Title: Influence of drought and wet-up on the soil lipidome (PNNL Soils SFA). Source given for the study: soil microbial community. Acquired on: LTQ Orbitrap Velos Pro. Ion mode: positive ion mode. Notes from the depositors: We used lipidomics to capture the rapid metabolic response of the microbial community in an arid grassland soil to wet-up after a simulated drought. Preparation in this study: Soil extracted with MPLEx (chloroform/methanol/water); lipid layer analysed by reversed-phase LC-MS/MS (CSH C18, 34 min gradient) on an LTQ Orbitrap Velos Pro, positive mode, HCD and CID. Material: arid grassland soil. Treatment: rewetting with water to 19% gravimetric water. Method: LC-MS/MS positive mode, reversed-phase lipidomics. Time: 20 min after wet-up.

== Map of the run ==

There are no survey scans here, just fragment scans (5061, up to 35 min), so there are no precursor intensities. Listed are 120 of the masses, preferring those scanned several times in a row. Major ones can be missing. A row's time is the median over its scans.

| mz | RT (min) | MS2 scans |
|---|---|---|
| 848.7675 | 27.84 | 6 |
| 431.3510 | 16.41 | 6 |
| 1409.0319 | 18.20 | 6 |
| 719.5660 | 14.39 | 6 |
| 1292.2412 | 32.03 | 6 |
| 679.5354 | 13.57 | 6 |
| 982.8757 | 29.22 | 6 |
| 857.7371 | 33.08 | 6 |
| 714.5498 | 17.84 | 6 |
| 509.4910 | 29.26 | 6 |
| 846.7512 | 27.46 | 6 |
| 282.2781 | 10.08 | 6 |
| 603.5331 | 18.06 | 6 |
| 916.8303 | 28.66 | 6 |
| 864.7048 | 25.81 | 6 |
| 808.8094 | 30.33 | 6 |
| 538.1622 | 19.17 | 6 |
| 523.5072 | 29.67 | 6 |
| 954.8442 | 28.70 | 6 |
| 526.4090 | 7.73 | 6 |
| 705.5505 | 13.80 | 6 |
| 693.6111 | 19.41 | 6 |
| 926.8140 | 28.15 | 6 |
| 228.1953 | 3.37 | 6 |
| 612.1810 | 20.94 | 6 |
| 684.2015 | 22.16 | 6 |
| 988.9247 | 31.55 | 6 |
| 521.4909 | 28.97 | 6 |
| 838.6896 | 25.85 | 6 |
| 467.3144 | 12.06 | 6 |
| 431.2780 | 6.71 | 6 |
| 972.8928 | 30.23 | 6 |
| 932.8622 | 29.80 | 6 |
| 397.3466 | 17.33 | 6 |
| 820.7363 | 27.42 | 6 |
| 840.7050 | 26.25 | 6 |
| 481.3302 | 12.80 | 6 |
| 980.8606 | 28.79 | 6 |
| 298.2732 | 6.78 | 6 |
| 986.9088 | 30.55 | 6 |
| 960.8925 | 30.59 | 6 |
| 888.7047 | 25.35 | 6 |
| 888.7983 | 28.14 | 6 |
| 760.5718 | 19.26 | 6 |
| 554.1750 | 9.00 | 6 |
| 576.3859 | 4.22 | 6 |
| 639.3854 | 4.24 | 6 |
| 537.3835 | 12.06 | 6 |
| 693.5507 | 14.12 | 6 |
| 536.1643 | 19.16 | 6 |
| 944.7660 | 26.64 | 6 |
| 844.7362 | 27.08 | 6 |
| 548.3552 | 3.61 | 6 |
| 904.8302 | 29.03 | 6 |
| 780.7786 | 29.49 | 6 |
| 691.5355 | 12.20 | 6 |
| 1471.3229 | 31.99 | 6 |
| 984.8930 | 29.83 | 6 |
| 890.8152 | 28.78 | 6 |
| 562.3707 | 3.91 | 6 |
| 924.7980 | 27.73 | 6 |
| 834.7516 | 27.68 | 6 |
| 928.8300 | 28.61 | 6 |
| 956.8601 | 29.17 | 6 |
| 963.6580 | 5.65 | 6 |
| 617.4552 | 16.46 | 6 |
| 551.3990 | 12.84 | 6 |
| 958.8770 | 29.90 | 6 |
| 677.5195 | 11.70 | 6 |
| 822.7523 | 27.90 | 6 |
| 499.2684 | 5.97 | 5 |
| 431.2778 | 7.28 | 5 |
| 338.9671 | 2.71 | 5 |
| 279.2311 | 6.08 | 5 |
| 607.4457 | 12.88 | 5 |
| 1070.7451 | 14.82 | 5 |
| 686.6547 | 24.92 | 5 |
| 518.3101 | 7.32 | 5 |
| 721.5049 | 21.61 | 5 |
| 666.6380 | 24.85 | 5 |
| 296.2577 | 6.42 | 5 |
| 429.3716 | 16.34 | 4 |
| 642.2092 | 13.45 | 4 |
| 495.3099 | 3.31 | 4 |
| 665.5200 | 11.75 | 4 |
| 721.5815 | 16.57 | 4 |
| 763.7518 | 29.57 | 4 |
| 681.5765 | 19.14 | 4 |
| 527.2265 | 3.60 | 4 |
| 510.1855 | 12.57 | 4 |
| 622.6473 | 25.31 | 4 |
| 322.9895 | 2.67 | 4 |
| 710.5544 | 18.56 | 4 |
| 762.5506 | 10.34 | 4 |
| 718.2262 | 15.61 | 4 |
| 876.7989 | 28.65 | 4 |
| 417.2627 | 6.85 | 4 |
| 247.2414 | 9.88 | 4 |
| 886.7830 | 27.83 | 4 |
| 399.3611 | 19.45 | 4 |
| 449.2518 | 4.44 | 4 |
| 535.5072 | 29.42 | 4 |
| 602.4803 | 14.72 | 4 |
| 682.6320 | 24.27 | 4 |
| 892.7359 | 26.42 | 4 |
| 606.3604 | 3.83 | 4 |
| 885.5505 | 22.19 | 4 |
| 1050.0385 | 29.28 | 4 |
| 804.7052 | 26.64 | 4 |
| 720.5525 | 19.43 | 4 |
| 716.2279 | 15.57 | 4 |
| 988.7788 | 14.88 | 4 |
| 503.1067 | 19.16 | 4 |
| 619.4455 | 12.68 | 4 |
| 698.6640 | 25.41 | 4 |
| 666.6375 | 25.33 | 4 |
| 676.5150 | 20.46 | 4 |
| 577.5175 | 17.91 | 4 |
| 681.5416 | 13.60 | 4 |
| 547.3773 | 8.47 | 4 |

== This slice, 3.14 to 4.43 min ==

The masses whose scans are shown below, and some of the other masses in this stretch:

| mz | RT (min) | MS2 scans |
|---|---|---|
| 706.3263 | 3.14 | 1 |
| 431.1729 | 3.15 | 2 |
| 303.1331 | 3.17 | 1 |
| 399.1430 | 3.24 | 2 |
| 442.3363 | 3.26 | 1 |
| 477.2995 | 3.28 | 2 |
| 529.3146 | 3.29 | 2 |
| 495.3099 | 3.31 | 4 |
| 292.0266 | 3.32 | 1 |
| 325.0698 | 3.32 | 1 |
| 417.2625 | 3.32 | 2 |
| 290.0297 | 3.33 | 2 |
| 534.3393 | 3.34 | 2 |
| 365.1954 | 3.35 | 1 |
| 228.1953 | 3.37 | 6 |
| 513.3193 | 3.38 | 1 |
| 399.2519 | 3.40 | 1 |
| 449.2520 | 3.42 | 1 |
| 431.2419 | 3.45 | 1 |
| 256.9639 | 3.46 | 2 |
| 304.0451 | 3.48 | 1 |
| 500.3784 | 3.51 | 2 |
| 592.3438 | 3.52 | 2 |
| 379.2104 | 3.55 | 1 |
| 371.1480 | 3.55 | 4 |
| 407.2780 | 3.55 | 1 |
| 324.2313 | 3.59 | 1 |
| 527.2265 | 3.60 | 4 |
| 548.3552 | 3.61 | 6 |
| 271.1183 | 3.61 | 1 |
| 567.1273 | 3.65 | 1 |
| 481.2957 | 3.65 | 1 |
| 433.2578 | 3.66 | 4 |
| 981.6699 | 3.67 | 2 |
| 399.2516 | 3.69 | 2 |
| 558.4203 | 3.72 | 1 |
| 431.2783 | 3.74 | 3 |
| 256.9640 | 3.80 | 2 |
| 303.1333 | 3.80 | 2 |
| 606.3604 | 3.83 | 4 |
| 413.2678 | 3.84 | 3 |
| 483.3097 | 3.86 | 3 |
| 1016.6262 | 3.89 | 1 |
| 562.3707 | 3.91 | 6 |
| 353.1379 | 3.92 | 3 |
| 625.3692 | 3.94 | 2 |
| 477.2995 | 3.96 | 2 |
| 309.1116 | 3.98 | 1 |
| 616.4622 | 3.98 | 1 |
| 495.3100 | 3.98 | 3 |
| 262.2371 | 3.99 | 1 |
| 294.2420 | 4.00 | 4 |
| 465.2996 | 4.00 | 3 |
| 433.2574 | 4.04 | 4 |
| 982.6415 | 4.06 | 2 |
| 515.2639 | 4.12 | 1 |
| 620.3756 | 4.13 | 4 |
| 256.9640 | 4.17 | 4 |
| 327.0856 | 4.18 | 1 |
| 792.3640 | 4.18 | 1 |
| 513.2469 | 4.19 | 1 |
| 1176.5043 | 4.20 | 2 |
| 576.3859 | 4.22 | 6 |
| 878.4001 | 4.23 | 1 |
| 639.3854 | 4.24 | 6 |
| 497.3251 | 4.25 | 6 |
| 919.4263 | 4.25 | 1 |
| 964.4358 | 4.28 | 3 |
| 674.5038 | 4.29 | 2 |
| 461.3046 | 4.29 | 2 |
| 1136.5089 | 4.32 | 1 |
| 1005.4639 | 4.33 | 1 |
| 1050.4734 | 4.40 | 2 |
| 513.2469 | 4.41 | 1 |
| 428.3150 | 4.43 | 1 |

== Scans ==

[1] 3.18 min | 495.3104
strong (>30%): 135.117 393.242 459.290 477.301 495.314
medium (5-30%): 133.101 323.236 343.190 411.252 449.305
Mass differences fit H2O to 477.301, 2 H2O to 459.290, CH2O2 to 449.305. Tentative formulas, best first: C31H43O5+ 0.90. If C31H43O5+: assigned ions: 477.301 C31H41O4+, 459.290 C31H39O3+, 449.305 C30H41O3+, 411.252 C26H35O4+, 393.242 C26H33O3+, 343.190 C21H27O4+, 323.236 C23H31O+, 135.117 C10H15+, 133.101 C10H13+.

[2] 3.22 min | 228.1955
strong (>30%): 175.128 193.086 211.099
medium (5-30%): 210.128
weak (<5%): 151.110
The ion is C13H26NO2+. This scan alone may not settle the call. Some main peaks are unassigned, so the spectrum may be mixed.

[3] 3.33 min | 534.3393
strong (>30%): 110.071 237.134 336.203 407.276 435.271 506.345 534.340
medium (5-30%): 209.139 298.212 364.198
Likely formula C26H43N7O5 ([M+H]+, ion C26H44N7O5+). Estimated probability 0.90.
Structure candidates for C26H43N7O5 [M+H]+, most likely first: CC(C)C1NC(=O)C(Cc2cnc[nH]2)NC(=O)C(C(C)C)NC(=O)C(C(C)C)NC(=O)C(C(C)C)NC1=O (in silico) 22%; something else 78%
Annotated peaks: 534.340 = C26H44N7O5+ (precursor); 506.345 = C25H44N7O4+; 435.271 = C21H35N6O4+; 407.276 = C20H35N6O3+; 364.198 = C17H26N5O4+; 336.203 = C16H26N5O3+; 298.212 = C15H28N3O3+; 237.134 = C11H17N4O2+; 209.139 = C10H17N4O+; 110.071 = C5H8N3+

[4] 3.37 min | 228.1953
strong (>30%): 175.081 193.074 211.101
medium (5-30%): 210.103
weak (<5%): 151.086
The ion is C13H26NO2+. This scan alone may not settle the call. Some main peaks are unassigned, so the spectrum may be mixed.

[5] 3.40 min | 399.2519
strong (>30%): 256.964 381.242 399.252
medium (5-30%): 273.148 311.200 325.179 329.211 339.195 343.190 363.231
Likely formula C25H34O4 ([M+H]+, ion C25H35O4+). Estimated probability 0.75.
Structure candidates for C25H34O4 [M+H]+, most likely first: C=C(C)C1CC23C(=O)C(C(=O)C(C)C)=C(O)C(CC=C(C)C)(CC2C1(C)C)C3=O 14%; CC(C)=CCC1(CC=C(C)C)C(=O)C(C(=O)C(C)C)=C(O)C2=C1OC(C)(C)C=C2 5%; something else 81%
Annotated peaks: 399.252 = C25H35O4+ (precursor); 381.242 = C25H33O3+; 363.231 = C25H31O2+; 343.190 = C21H27O4+; 339.195 = C22H27O3+; 329.211 = C21H29O3+; 325.179 = C21H25O3+; 311.200 = C21H27O2+; 273.148 = C17H21O3+

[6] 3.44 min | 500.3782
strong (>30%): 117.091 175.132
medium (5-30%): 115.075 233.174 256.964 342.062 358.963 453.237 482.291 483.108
Likely PPG (8), CC(O)COC(C)COC(C)COC(C)COC(C)COC(C)COC(C)COC(C)CO (C24H50O9, [M+NH4]+). Estimated probability 0.86. Likely class: Organooxygen compounds.
Structure candidates for C24H50O9 [M+NH4]+, most likely first: PPG (8), CC(O)COC(C)COC(C)COC(C)COC(C)COC(C)COC(C)COC(C)CO 86%; something else 14%
Annotated peaks: 233.174 = C12H25O4+; 175.132 = C9H19O3+; 117.091 = C6H13O2+; 115.075 = C6H11O2+

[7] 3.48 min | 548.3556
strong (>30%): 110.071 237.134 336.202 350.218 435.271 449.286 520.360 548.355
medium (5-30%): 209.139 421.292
Likely formula C27H45N7O5 ([M+H]+, ion C27H46N7O5+). Estimated probability 0.80. Likely class: Carboxylic acids and derivatives.
Annotated peaks: 548.355 = C27H46N7O5+ (precursor); 520.360 = C26H46N7O4+; 449.286 = C22H37N6O4+; 435.271 = C21H35N6O4+; 421.292 = C21H37N6O3+; 350.218 = C17H28N5O3+; 336.202 = C16H26N5O3+; 237.134 = C11H17N4O2+; 209.139 = C10H17N4O+; 110.071 = C5H8N3+

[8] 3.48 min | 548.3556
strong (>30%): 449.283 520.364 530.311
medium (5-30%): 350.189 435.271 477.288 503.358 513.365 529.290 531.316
Tentative composition C27H46N7O5+. This scan alone may not settle the call.

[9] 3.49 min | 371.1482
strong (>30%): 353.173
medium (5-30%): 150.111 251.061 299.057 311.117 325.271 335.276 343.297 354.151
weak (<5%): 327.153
The ion is C21H23O6+. This scan alone may not settle the call. Some main peaks are unassigned, so the spectrum may be mixed.

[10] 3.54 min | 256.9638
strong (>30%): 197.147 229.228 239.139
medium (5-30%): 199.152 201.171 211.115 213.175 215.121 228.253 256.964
Reads as inorganic or metal-containing ion. This scan alone may not settle the call. Estimated probability 0.78.

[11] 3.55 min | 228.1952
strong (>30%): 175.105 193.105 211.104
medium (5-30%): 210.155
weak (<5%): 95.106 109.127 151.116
The ion is C13H26NO2+. This scan alone may not settle the call. Some main peaks are unassigned, so the spectrum may be mixed.

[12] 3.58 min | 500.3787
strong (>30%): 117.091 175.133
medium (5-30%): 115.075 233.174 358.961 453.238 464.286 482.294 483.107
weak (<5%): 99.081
Likely PPG (8), CC(O)COC(C)COC(C)COC(C)COC(C)COC(C)COC(C)COC(C)CO (C24H50O9, [M+NH4]+). Estimated probability 0.85. Likely class: Organooxygen compounds.
Structure candidates for C24H50O9 [M+NH4]+, most likely first: PPG (8), CC(O)COC(C)COC(C)COC(C)COC(C)COC(C)COC(C)COC(C)CO 85%; something else 15%
Annotated peaks: 233.174 = C12H25O4+; 175.133 = C9H19O3+; 117.091 = C6H13O2+; 115.075 = C6H11O2+; 99.081 = C6H11O+

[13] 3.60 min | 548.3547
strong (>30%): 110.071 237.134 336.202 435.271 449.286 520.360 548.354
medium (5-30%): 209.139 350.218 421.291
Likely formula C27H45N7O5 ([M+H]+, ion C27H46N7O5+). Estimated probability 0.80. Likely class: Carboxylic acids and derivatives.
Annotated peaks: 548.354 = C27H46N7O5+ (precursor); 520.360 = C26H46N7O4+; 449.286 = C22H37N6O4+; 435.271 = C21H35N6O4+; 421.291 = C21H37N6O3+; 350.218 = C17H28N5O3+; 336.202 = C16H26N5O3+; 237.134 = C11H17N4O2+; 209.139 = C10H17N4O+; 110.071 = C5H8N3+

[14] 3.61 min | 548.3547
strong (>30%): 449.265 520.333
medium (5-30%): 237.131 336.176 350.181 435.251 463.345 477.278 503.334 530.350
Tentative composition C27H46N7O5+. This scan alone may not settle the call.

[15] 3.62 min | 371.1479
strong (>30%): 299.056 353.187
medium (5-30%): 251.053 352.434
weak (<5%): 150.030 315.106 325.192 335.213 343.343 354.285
The ion is C21H23O6+. This scan alone may not settle the call. Some main peaks are unassigned, so the spectrum may be mixed.

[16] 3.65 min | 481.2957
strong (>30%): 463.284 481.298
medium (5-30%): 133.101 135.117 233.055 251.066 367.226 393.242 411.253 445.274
Mass differences fit H2O to 463.284, 2 H2O to 445.274. Small ions: 135.117 C10H15+, 133.101 C10H13+.

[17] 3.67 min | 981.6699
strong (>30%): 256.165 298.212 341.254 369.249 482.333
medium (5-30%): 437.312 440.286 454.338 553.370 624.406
Tentative composition C48H89N10O11+. Estimated probability 0.52.
Annotated peaks: 341.254 = C17H33N4O3+; 298.212 = C15H28N3O3+; 256.165 = C12H22N3O3+

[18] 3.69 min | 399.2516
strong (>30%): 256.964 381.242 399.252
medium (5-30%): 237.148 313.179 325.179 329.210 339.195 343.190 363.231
Likely formula C25H34O4 ([M+H]+, ion C25H35O4+). Estimated probability 0.75.
Structure candidates for C25H34O4 [M+H]+, most likely first: C=C(C)C1CC23C(=O)C(C(=O)C(C)C)=C(O)C(CC=C(C)C)(CC2C1(C)C)C3=O 14%; CC(C)=CCC1(CC=C(C)C)C(=O)C(C(=O)C(C)C)=C(O)C2=C1OC(C)(C)C=C2 5%; something else 81%
Annotated peaks: 399.252 = C25H35O4+ (precursor); 381.242 = C25H33O3+; 363.231 = C25H31O2+; 343.190 = C21H27O4+; 339.195 = C22H27O3+; 329.210 = C21H29O3+; 325.179 = C21H25O3+; 313.179 = C20H25O3+; 237.148 = C14H21O3+

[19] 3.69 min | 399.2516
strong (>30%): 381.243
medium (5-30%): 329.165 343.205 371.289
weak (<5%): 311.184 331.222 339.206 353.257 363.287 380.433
Tentative composition C25H35O4+.

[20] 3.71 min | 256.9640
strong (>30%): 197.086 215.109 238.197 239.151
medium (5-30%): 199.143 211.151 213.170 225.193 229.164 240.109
Reads as inorganic or metal-containing ion. This scan alone may not settle the call. Estimated probability 0.78.

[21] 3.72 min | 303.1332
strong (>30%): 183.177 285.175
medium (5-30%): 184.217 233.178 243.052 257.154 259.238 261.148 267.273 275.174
Tentative composition C16H19N2O4+. This scan alone may not settle the call. Some main peaks are unassigned, so the spectrum may be mixed.

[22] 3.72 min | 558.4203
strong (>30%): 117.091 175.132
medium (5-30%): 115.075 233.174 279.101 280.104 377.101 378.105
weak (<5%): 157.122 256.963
Likely PPG (9), CC(O)COC(C)COC(C)COC(C)COC(C)COC(C)COC(C)COC(C)COC(C)CO (C27H56O10, [M+NH4]+). Estimated probability 0.76.
Structure candidates for C27H56O10 [M+NH4]+, most likely first: PPG (9), CC(O)COC(C)COC(C)COC(C)COC(C)COC(C)COC(C)COC(C)COC(C)CO 76%; something else 24%
Annotated peaks: 233.174 = C12H25O4+; 175.132 = C9H19O3+; 117.091 = C6H13O2+; 115.075 = C6H11O2+

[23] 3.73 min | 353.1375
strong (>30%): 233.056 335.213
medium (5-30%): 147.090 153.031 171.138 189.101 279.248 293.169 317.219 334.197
The ion is C21H21O5+. This scan alone may not settle the call. Some main peaks are unassigned, so the spectrum may be mixed.

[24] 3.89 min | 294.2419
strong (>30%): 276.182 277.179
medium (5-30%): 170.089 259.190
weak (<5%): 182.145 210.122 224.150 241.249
The ion is C18H32NO2+. This scan alone may not settle the call. Some main peaks are unassigned, so the spectrum may be mixed.

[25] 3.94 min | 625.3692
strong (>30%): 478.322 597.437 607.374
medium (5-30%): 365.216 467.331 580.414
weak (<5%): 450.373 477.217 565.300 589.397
The ion is C33H49N6O6+. This scan alone may not settle the call. Some main peaks are unassigned, so the spectrum may be mixed.

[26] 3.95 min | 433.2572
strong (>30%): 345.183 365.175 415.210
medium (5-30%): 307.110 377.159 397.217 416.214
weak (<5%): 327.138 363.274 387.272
Tentative composition C25H37O6+. This scan alone may not settle the call. Some main peaks are unassigned, so the spectrum may be mixed.

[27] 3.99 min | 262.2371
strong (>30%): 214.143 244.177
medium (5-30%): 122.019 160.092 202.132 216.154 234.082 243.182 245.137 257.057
The ion is C14H32NO3+. This scan alone may not settle the call. Some main peaks are unassigned, so the spectrum may be mixed.

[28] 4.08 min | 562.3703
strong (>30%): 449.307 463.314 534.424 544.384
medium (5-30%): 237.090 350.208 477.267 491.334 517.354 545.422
Tentative composition C28H48N7O5+. This scan alone may not settle the call.

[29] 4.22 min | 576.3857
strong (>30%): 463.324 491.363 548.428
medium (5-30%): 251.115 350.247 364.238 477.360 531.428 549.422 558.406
Tentative composition C29H50N7O5+. This scan alone may not settle the call.

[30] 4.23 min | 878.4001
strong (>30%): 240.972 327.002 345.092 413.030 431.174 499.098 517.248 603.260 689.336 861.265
Tentative composition C40H64NO20+. Another ion of the same compound would help confirm this.

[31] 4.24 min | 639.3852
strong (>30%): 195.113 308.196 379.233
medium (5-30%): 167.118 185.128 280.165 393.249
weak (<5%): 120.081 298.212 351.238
Tentative composition C34H51N6O6+. Estimated probability 0.82. Likely class: Carboxylic acids and derivatives.
Annotated peaks: 393.249 = C20H33N4O4+; 379.233 = C19H31N4O4+; 351.238 = C18H31N4O3+; 308.196 = C16H26N3O3+; 298.212 = C15H28N3O3+; 280.165 = C14H22N3O3+; 195.113 = C10H15N2O2+; 185.128 = C9H17N2O2+; 167.118 = C9H15N2O+; 120.081 = C8H10N+

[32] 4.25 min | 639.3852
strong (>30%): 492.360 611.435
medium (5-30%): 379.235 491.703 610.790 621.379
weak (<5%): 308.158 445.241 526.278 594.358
Tentative composition C36H56NaO8+.

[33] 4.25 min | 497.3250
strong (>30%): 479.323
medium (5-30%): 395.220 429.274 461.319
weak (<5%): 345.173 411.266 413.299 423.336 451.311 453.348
The ion is C31H45O5+. This scan alone may not settle the call. Some main peaks are unassigned, so the spectrum may be mixed.

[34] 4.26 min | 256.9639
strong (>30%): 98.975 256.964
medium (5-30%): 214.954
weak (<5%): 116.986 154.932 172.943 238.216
Reads as inorganic or metal-containing ion. Estimated probability 0.80.

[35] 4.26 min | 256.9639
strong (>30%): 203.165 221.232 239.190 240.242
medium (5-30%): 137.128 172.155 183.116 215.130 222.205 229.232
Reads as inorganic or metal-containing ion. This scan alone may not settle the call. Estimated probability 0.78.

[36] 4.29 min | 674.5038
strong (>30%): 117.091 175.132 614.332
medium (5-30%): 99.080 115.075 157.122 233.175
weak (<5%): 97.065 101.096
The ion is C33H72NO12+. Estimated probability 0.99. Likely class: Organooxygen compounds.
Annotated peaks: 233.175 = C12H25O4+; 175.132 = C9H19O3+; 157.122 = C9H17O2+; 117.091 = C6H13O2+; 115.075 = C6H11O2+; 99.080 = C6H11O+

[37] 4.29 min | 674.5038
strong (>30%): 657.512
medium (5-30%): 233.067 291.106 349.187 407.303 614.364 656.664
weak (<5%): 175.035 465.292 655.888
The ion is C33H72NO12+. This scan alone may not settle the call. Some main peaks are unassigned, so the spectrum may be mixed.

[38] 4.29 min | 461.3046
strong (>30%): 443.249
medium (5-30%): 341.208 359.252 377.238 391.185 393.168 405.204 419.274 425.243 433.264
Tentative composition C31H41O3+. May be an in-source fragment. Some main peaks are unassigned, so the spectrum may be mixed.

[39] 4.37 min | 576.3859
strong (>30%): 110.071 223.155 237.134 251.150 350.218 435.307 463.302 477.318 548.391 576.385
Likely formula C29H49N7O5 ([M+H]+, ion C29H50N7O5+). Estimated probability 0.88. Likely class: Carboxylic acids and derivatives.
Annotated peaks: 576.385 = C29H50N7O5+ (precursor); 548.391 = C28H50N7O4+; 477.318 = C24H41N6O4+; 463.302 = C23H39N6O4+; 435.307 = C22H39N6O3+; 350.218 = C17H28N5O3+; 251.150 = C12H19N4O2+; 237.134 = C11H17N4O2+; 223.155 = C11H19N4O+; 110.071 = C5H8N3+

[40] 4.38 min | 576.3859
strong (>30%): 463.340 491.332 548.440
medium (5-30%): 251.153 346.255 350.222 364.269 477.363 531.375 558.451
Tentative composition C29H50N7O5+. This scan alone may not settle the call.

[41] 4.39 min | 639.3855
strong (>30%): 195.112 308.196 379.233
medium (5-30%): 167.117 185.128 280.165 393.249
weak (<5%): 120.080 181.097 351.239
Tentative composition C34H51N6O6+. Estimated probability 0.82. Likely class: Carboxylic acids and derivatives.
Annotated peaks: 393.249 = C20H33N4O4+; 379.233 = C19H31N4O4+; 351.239 = C18H31N4O3+; 308.196 = C16H26N3O3+; 280.165 = C14H22N3O3+; 195.112 = C10H15N2O2+; 185.128 = C9H17N2O2+; 181.097 = C9H13N2O2+; 167.117 = C9H15N2O+; 120.080 = C8H10N+

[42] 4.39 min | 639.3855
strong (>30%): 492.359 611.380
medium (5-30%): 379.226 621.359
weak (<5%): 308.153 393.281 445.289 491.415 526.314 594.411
Tentative composition C34H51N6O6+. This scan alone may not settle the call. Estimated probability 0.81.
Annotated peaks: 379.226 = C25H31O3+

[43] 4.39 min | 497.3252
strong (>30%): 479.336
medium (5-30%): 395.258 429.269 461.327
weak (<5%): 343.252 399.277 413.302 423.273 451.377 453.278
The ion is C31H45O5+. This scan alone may not settle the call. Some main peaks are unassigned, so the spectrum may be mixed.

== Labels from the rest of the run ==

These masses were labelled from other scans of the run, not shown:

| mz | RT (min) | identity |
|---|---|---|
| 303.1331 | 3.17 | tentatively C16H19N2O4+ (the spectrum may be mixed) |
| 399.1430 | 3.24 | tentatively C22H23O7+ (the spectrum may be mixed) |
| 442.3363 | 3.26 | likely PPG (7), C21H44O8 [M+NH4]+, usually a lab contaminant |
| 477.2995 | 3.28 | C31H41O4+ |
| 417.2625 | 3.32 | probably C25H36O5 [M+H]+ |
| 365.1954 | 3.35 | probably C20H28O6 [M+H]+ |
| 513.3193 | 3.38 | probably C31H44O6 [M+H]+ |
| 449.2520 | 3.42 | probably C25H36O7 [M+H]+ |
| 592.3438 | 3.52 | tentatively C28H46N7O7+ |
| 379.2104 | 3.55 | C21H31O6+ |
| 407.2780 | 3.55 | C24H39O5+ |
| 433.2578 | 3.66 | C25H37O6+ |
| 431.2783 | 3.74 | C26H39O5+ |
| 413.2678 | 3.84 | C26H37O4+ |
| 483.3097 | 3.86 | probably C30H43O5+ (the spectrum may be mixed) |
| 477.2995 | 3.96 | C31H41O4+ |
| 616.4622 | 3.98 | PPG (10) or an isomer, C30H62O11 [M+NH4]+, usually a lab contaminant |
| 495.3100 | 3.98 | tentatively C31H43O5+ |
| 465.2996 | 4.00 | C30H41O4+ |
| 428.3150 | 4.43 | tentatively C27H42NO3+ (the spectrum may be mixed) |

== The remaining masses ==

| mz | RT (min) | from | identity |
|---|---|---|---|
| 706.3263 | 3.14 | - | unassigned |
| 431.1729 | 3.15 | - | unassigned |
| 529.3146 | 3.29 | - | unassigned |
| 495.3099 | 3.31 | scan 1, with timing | probably [M+H-H2O]+ of the molecule that gives 513.3193 (C31H44O6) |
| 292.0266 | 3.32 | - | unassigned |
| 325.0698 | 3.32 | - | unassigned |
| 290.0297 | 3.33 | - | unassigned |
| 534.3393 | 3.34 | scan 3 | probably C26H43N7O5 [M+H]+ |
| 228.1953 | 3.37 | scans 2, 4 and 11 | probably C13H26NO2+ (the spectrum may be mixed) |
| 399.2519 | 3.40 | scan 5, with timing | probably [M+H-H2O]+ of the molecule that gives 417.2625 (C25H36O5) |
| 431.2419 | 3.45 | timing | probably [M+H-H2O]+ of the molecule that gives 449.2520 (C25H36O7) |
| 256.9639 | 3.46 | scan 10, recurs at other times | probably an inorganic or metal-containing ion (perhaps background, or a peak's tail) |
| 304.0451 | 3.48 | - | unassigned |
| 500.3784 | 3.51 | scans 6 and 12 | likely PPG (8), C24H50O9 [M+NH4]+, usually a lab contaminant |
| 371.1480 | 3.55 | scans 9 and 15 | probably C21H23O6+ (the spectrum may be mixed) |
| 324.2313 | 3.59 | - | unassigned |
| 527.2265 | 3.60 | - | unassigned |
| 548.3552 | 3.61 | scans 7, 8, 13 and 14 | probably C27H45N7O5 [M+H]+ |
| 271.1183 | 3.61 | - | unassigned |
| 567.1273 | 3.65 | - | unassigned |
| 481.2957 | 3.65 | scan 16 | unassigned |
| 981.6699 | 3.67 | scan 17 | tentatively C48H89N10O11+ |
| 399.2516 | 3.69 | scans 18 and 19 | probably C25H34O4 [M+H]+ |
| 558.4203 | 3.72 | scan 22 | likely PPG (9), C27H56O10 [M+NH4]+, usually a lab contaminant |
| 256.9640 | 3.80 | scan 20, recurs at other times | probably an inorganic or metal-containing ion (perhaps background, or a peak's tail) |
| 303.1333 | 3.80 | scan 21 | tentatively C16H19N2O4+ (the spectrum may be mixed) |
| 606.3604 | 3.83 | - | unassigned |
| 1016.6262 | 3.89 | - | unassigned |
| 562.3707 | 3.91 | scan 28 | tentatively C28H48N7O5+ |
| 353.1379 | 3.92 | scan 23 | probably C21H21O5+ (the spectrum may be mixed) |
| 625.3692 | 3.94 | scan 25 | probably C33H49N6O6+ (the spectrum may be mixed) |
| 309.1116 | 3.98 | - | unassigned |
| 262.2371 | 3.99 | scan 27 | probably C14H32NO3+ (the spectrum may be mixed) |
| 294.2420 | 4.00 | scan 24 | probably C18H32NO2+ (the spectrum may be mixed) |
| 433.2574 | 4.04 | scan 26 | tentatively C25H37O6+ (the spectrum may be mixed) |
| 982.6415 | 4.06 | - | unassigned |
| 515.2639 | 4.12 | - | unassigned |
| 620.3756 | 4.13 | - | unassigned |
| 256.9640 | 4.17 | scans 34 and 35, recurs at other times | probably an inorganic or metal-containing ion (perhaps background, or a peak's tail) |
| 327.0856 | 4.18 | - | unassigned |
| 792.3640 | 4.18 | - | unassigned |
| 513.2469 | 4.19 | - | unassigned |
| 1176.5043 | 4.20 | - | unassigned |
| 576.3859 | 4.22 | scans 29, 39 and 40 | probably C29H49N7O5 [M+H]+ |
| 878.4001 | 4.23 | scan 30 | tentatively C40H64NO20+ |
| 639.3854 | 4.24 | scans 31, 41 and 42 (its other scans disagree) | tentatively C34H51N6O6+ |
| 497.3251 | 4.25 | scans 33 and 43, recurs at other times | probably C31H45O5+ (the spectrum may be mixed) (perhaps background, or a peak's tail) |
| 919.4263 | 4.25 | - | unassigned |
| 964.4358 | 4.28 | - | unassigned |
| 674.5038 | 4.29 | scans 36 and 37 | C33H72NO12+ |
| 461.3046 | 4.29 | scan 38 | tentatively C31H41O3+ (the spectrum may be mixed) |
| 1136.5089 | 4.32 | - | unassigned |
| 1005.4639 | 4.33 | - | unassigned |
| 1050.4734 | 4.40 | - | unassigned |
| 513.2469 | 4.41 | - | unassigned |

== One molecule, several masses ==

- At 3.32 min, 2 masses probably come from one molecule, C25H36O5: 417.2625 [M+H]+ and 399.2519 [M+H-H2O]+.
- At 3.38 min, 2 masses probably come from one molecule, C31H44O6: 513.3193 [M+H]+ and 495.3099 [M+H-H2O]+.
- At 3.42 min, 2 masses probably come from one molecule, C25H36O7: 449.2520 [M+H]+ and 431.2419 [M+H-H2O]+.